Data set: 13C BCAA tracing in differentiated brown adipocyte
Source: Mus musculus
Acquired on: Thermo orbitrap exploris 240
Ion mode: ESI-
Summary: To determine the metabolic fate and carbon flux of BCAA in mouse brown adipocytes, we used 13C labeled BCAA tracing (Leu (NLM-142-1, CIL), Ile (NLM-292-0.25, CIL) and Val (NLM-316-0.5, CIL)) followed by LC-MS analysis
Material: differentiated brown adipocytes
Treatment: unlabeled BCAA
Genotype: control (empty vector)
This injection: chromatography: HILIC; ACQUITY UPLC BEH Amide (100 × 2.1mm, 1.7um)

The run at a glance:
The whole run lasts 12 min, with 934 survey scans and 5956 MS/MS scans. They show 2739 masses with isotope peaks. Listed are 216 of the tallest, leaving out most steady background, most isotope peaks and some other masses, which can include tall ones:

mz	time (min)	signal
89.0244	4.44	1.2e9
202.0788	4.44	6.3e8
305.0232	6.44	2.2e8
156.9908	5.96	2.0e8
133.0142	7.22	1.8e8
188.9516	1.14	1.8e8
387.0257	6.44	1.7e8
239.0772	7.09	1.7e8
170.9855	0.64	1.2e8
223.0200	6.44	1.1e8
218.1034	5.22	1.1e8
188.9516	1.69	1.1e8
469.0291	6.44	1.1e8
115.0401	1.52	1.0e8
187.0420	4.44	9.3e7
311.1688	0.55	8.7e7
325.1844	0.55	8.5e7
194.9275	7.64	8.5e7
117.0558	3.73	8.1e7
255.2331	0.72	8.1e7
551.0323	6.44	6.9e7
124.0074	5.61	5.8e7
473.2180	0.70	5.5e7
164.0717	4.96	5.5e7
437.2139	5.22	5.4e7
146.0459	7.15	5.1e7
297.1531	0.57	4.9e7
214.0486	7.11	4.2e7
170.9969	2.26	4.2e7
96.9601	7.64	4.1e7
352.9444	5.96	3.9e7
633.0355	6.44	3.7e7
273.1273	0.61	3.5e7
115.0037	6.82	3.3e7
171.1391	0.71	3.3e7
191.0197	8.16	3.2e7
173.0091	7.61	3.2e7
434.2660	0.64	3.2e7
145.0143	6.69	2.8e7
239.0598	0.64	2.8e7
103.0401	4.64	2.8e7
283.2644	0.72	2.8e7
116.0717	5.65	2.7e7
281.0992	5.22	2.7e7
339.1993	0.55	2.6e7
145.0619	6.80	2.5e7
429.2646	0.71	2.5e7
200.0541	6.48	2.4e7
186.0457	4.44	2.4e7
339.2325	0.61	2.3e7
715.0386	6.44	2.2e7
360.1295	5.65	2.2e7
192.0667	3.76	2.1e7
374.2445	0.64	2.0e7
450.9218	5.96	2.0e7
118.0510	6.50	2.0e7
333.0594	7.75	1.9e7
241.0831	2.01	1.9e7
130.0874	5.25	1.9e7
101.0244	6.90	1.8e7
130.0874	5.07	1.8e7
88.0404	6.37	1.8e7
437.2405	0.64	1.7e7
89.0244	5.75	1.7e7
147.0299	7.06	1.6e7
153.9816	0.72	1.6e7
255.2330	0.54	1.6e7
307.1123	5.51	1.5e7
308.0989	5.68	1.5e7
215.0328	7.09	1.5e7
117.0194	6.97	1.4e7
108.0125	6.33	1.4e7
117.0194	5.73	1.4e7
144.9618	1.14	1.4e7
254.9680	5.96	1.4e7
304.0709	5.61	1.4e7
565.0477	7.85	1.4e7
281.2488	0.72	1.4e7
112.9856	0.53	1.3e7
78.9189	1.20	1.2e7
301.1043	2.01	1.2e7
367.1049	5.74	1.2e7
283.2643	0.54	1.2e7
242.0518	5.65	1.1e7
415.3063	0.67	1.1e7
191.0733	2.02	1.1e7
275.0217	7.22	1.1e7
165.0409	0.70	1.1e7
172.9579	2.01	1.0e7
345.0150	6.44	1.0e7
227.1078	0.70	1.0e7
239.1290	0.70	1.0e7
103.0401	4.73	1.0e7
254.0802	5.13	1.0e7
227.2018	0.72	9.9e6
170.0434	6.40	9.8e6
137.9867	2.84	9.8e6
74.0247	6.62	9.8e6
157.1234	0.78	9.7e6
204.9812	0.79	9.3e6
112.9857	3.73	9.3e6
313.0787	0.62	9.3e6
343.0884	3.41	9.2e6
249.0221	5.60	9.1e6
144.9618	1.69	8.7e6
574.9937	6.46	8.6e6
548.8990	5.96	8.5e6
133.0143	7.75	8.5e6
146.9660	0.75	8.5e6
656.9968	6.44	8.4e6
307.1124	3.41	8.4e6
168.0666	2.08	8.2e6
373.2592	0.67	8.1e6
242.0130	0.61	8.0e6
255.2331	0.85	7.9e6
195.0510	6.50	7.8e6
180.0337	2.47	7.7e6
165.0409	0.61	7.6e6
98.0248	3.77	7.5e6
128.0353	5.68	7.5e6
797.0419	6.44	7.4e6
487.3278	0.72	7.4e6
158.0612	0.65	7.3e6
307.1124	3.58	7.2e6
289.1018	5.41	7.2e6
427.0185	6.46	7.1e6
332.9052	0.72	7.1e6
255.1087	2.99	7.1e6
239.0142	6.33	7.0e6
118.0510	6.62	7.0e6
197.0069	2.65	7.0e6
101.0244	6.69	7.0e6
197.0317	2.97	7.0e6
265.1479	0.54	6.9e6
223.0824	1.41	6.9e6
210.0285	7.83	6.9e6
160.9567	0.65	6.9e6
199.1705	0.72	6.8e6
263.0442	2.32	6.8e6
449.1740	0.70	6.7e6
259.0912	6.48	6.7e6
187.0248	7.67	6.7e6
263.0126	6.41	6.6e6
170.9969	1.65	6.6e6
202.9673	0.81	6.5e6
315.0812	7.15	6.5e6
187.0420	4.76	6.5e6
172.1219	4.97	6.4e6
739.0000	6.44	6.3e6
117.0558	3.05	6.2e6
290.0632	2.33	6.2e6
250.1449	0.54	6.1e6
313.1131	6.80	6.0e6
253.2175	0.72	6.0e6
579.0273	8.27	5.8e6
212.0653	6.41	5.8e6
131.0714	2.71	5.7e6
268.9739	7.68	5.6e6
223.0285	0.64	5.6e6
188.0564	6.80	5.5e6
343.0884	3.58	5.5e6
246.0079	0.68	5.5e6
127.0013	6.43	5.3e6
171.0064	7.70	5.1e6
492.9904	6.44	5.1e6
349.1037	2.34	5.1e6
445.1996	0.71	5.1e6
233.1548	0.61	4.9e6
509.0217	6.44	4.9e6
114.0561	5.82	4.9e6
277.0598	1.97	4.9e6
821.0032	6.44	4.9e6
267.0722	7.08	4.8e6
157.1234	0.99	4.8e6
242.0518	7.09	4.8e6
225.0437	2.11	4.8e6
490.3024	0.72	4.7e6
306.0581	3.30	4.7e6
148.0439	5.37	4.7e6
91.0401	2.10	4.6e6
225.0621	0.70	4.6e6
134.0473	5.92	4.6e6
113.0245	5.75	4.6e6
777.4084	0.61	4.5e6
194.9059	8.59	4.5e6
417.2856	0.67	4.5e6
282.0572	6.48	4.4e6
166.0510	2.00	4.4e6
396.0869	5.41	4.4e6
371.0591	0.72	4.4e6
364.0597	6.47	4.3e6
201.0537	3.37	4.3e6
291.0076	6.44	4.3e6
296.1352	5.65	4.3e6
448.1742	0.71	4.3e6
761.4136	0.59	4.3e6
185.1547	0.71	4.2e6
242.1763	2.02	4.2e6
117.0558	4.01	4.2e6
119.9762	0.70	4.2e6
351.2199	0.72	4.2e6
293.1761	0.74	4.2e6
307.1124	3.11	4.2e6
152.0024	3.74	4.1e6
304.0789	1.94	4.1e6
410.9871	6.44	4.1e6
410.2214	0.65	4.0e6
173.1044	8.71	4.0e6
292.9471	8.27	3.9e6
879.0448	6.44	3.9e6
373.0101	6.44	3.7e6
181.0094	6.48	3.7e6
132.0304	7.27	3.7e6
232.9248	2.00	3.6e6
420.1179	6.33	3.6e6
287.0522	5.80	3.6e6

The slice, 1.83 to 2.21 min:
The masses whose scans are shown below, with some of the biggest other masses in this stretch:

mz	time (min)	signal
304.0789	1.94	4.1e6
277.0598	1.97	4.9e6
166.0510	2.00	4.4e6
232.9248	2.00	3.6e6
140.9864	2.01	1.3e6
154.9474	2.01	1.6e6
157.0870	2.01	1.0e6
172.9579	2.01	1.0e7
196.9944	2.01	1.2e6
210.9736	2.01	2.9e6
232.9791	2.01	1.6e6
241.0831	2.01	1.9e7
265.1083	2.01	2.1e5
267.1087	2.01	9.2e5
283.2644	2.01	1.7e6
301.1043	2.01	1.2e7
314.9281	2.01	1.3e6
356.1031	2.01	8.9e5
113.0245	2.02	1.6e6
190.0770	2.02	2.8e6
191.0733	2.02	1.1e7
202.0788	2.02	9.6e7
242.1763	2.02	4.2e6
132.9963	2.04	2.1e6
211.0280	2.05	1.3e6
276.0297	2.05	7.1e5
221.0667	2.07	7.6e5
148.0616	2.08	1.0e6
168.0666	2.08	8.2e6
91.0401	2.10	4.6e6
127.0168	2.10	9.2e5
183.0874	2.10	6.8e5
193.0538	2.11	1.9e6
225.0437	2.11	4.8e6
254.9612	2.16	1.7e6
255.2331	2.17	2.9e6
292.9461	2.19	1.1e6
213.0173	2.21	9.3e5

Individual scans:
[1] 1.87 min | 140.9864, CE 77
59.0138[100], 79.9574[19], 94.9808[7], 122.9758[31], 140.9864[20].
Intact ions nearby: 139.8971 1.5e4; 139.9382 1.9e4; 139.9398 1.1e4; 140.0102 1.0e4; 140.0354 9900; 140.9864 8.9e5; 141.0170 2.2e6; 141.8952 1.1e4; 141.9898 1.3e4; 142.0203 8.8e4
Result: Composition C2H5O5S-; not identified further. Estimated probability 1.00. Likely class: Organic sulfonic acids and derivatives.
Peak formulas, by exact mass: 59.0138 C2H3O2- | 94.9808 CH3O3S- | 122.9758 C2H3O4S- | 140.9864 C2H5O5S- (precursor)

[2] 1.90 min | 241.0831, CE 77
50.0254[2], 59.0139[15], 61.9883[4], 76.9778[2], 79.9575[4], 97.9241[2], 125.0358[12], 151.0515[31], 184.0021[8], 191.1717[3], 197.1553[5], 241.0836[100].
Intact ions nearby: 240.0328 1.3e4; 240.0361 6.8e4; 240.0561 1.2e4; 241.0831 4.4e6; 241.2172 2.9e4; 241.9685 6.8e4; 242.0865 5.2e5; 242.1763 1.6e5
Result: Composition C10H13N2O5-; not identified further. Estimated probability 1.00.
Peak formulas, by exact mass: 59.0139 C2H3O2- | 125.0358 C5H5N2O2- | 151.0515 C7H7N2O2- | 241.0836 C10H13N2O5- (precursor)

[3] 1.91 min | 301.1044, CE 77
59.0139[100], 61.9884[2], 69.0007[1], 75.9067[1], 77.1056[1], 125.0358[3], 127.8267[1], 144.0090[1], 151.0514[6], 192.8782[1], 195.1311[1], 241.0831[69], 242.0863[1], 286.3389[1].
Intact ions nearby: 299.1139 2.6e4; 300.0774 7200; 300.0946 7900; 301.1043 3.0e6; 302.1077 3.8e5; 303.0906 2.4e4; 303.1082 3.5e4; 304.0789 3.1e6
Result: Composition C12H17N2O7-; not identified further. Estimated probability 1.00. Likely class: Pyrimidine nucleosides.
Peak formulas, by exact mass: 59.0139 C2H3O2- | 151.0514 C7H7N2O2- | 241.0831 C10H13N2O5-

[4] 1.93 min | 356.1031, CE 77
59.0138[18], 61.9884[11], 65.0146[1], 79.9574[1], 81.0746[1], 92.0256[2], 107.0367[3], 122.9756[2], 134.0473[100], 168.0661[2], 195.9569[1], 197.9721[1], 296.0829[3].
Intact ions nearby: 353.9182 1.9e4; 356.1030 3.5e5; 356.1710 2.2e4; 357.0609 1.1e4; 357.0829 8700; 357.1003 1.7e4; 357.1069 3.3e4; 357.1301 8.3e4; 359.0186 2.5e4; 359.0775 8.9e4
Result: Composition C13H18N5O5S-; not identified further. Estimated probability 0.92.
Peak formulas, by exact mass: 59.0138 C2H3O2- | 134.0473 C5H4N5-

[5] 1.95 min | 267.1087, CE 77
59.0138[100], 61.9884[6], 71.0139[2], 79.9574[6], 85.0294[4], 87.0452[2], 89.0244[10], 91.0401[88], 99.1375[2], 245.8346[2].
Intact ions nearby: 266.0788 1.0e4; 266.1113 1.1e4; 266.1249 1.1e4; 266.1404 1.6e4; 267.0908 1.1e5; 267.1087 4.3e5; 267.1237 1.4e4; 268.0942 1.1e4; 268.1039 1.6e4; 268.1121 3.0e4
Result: Ion formula probably C10H19O8-. Estimated probability 0.67.
Peak formulas, by exact mass: 59.0138 C2H3O2- | 89.0244 C3H5O3- | 91.0401 C3H7O3-

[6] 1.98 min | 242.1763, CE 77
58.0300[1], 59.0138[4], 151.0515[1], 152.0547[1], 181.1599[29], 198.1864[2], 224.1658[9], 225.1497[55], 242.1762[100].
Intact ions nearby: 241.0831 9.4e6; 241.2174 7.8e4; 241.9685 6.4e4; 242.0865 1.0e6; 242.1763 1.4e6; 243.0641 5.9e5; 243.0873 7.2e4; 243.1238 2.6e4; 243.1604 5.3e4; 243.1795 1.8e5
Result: C13H24NO3-; most likely C13H25NO3 as [M-H]-. No structure assigned. Estimated probability 1.00.
Peak formulas, by exact mass: 59.0138 C2H3O2- | 181.1599 C12H21O- | 198.1864 C12H24NO- | 224.1658 C13H22NO2- | 225.1497 C13H21O3- | 242.1762 C13H24NO3- (precursor)
Structure candidates for C13H25NO3 [M-H]-, most likely first: 13-amino-13-oxotridecanoic acid, NC(=O)CCCCCCCCCCCC(=O)O (in silico): 17% | none of these: 83%

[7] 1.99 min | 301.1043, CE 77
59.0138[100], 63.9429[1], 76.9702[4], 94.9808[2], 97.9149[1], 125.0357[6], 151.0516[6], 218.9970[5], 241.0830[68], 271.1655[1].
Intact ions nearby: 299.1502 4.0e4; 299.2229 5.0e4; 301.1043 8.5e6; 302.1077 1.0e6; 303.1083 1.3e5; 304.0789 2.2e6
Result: Composition C12H17N2O7-; not identified further. Estimated probability 1.00. Likely class: Pyrimidine nucleosides.
Peak formulas, by exact mass: 59.0138 C2H3O2- | 125.0357 C5H5N2O2- | 151.0516 C7H7N2O2- | 241.0830 C10H13N2O5-

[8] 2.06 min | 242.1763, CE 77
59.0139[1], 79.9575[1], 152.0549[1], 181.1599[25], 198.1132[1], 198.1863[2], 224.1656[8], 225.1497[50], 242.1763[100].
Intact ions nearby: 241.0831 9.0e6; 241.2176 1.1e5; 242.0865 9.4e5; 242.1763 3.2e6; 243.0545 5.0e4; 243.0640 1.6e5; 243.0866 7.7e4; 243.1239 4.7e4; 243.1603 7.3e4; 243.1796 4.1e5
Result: C13H24NO3-; most likely C13H25NO3 as [M-H]-. No structure assigned. Estimated probability 1.00. Likely class: Fatty Acyls.
Peak formulas, by exact mass: 181.1599 C12H21O- | 224.1656 C13H22NO2- | 225.1497 C13H21O3- | 242.1763 C13H24NO3- (precursor)
Structure candidates for C13H25NO3 [M-H]-, most likely first: 13-amino-13-oxotridecanoic acid, NC(=O)CCCCCCCCCCCC(=O)O (in silico): 17% | none of these: 83%

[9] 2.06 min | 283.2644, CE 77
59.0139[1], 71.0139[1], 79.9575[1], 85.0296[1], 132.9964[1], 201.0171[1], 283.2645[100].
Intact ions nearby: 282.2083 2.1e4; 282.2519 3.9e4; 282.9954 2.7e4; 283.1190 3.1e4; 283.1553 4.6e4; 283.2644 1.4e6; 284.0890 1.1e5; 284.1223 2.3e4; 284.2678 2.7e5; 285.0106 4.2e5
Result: C18H35O2-; most likely C18H36O2 as [M-H]-. No structure assigned. Estimated probability 0.95.
Peak formulas, by exact mass: 59.0139 C2H3O2- | 71.0139 C3H3O2- | 85.0296 C4H5O2- | 283.2645 C18H35O2- (precursor)

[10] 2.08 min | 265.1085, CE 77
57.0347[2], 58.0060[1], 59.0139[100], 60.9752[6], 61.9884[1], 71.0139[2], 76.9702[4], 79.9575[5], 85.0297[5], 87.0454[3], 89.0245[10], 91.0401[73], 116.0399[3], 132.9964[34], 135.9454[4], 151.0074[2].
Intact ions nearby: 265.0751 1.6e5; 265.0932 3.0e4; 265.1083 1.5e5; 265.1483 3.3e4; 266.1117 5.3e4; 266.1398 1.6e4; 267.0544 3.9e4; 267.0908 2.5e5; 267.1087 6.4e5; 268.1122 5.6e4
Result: By mass alone: 91.0401 C3H7O3-, 89.0245 C3H5O3-, 85.0297 C4H5O2-, 59.0139 C2H3O2-. The spectrum may be mixed.

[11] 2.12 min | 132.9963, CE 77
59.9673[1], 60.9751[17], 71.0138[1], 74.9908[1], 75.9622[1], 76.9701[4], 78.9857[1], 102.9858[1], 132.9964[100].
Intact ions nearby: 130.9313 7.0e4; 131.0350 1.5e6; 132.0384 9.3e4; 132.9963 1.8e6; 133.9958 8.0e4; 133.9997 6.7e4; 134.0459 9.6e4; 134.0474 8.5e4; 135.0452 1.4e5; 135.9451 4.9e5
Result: Ion formula probably C4H5O3S-. Estimated probability 0.66.
Peak formulas, by exact mass: 60.9751 CHOS- | 71.0138 C3H3O2- | 76.9701 CHO2S- | 78.9857 CH3O2S- | 132.9964 C4H5O3S- (precursor)

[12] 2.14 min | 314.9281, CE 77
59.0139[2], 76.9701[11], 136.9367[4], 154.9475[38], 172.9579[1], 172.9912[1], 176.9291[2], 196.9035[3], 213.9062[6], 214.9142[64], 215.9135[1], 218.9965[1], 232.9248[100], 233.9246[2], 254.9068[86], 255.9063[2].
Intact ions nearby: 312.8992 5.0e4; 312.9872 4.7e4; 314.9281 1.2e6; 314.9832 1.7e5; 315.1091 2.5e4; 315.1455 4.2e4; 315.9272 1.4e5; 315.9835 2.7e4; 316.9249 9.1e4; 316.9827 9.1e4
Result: Likely inorganic or metal-containing ion. Estimated probability 0.80.

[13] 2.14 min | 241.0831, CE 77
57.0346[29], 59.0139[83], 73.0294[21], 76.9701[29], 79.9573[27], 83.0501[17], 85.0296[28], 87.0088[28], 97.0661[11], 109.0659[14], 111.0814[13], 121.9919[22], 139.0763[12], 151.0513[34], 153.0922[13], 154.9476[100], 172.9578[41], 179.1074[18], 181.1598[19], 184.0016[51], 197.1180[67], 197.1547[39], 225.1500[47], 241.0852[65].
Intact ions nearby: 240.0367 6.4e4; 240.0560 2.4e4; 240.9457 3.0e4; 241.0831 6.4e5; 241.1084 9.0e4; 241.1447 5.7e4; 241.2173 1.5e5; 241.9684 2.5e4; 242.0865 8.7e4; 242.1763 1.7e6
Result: This mass peaks at the same time as that of scan 3, which has this ion among its fragments, so it may be a piece formed before the scan. Without that clue: Composition C10H13N2O5-; not identified further.

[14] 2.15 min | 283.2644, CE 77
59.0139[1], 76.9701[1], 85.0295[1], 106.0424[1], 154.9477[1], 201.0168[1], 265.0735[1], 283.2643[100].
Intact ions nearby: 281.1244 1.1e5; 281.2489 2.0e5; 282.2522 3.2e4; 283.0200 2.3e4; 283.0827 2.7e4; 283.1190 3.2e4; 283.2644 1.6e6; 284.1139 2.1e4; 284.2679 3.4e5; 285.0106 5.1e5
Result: C18H35O2-; most likely C18H36O2 as [M-H]-. No structure assigned.

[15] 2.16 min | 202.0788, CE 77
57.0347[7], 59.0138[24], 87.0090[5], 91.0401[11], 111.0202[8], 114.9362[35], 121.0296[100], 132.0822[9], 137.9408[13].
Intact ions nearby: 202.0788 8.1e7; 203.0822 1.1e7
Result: Unknown.

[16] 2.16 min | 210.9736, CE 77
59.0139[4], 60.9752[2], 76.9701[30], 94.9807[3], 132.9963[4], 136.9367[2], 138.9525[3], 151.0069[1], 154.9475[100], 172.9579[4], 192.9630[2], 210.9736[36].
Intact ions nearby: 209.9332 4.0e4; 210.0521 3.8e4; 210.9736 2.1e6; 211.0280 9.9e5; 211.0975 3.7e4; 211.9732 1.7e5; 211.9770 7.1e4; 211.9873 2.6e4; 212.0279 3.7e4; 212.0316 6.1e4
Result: Likely inorganic or metal-containing ion. Estimated probability 0.80.

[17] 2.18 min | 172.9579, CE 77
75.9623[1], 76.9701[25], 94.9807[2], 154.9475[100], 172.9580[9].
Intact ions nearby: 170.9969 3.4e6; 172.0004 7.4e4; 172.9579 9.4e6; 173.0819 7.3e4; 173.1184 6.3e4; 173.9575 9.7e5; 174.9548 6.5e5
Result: Likely inorganic or metal-containing ion. Estimated probability 0.80.

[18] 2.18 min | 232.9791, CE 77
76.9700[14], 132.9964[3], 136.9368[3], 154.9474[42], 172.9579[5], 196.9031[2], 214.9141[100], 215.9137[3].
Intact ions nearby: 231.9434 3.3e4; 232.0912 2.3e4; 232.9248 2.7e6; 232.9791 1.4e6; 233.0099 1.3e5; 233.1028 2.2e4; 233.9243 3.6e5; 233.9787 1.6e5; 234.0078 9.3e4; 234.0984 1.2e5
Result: Likely inorganic or metal-containing ion. Estimated probability 0.80. The spectrum may be mixed.

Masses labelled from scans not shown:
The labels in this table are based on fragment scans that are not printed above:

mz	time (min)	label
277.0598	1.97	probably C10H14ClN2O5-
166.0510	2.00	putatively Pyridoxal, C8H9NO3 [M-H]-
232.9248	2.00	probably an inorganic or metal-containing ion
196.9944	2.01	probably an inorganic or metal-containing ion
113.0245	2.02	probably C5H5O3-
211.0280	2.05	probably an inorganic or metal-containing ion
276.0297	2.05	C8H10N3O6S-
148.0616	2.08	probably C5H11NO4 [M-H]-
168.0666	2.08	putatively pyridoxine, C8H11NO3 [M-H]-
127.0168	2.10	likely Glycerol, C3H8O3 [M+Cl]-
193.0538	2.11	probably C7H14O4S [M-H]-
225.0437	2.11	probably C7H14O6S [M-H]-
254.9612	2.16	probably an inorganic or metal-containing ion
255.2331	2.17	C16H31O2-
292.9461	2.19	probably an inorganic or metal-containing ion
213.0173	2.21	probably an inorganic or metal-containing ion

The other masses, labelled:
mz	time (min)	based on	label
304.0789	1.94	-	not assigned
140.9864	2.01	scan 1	C2H5O5S-
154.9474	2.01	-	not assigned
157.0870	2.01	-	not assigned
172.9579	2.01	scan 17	probably an inorganic or metal-containing ion
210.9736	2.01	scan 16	probably an inorganic or metal-containing ion
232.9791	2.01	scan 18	probably an inorganic or metal-containing ion
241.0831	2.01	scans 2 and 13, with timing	C10H13N2O5-, probably an in-source fragment of the molecule that gives 301.1043 (C12H17N2O7-)
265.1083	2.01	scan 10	not assigned
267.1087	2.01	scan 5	tentatively C10H19O8-
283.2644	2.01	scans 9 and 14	probably C18H36O2 [M-H]-
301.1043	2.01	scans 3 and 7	C12H17N2O7-
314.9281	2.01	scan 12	probably an inorganic or metal-containing ion
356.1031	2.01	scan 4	C13H18N5O5S-
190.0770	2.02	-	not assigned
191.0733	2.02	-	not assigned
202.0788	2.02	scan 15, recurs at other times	not assigned (perhaps background, or a peak's tail)
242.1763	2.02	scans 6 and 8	probably C13H25NO3 [M-H]-
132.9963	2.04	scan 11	tentatively C4H5O3S-
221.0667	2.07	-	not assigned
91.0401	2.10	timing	probably [M-H]- of the molecule that gives 127.0168 (likely Glycerol)
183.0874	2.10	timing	probably [2M-H]- of the molecule that gives 127.0168 (likely Glycerol)

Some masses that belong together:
- At 2.10 min, 3 masses probably come from one molecule, likely Glycerol (C3H8O3): 127.0168 [M+Cl]-, 91.0401 [M-H]- and 183.0874 [2M-H]-.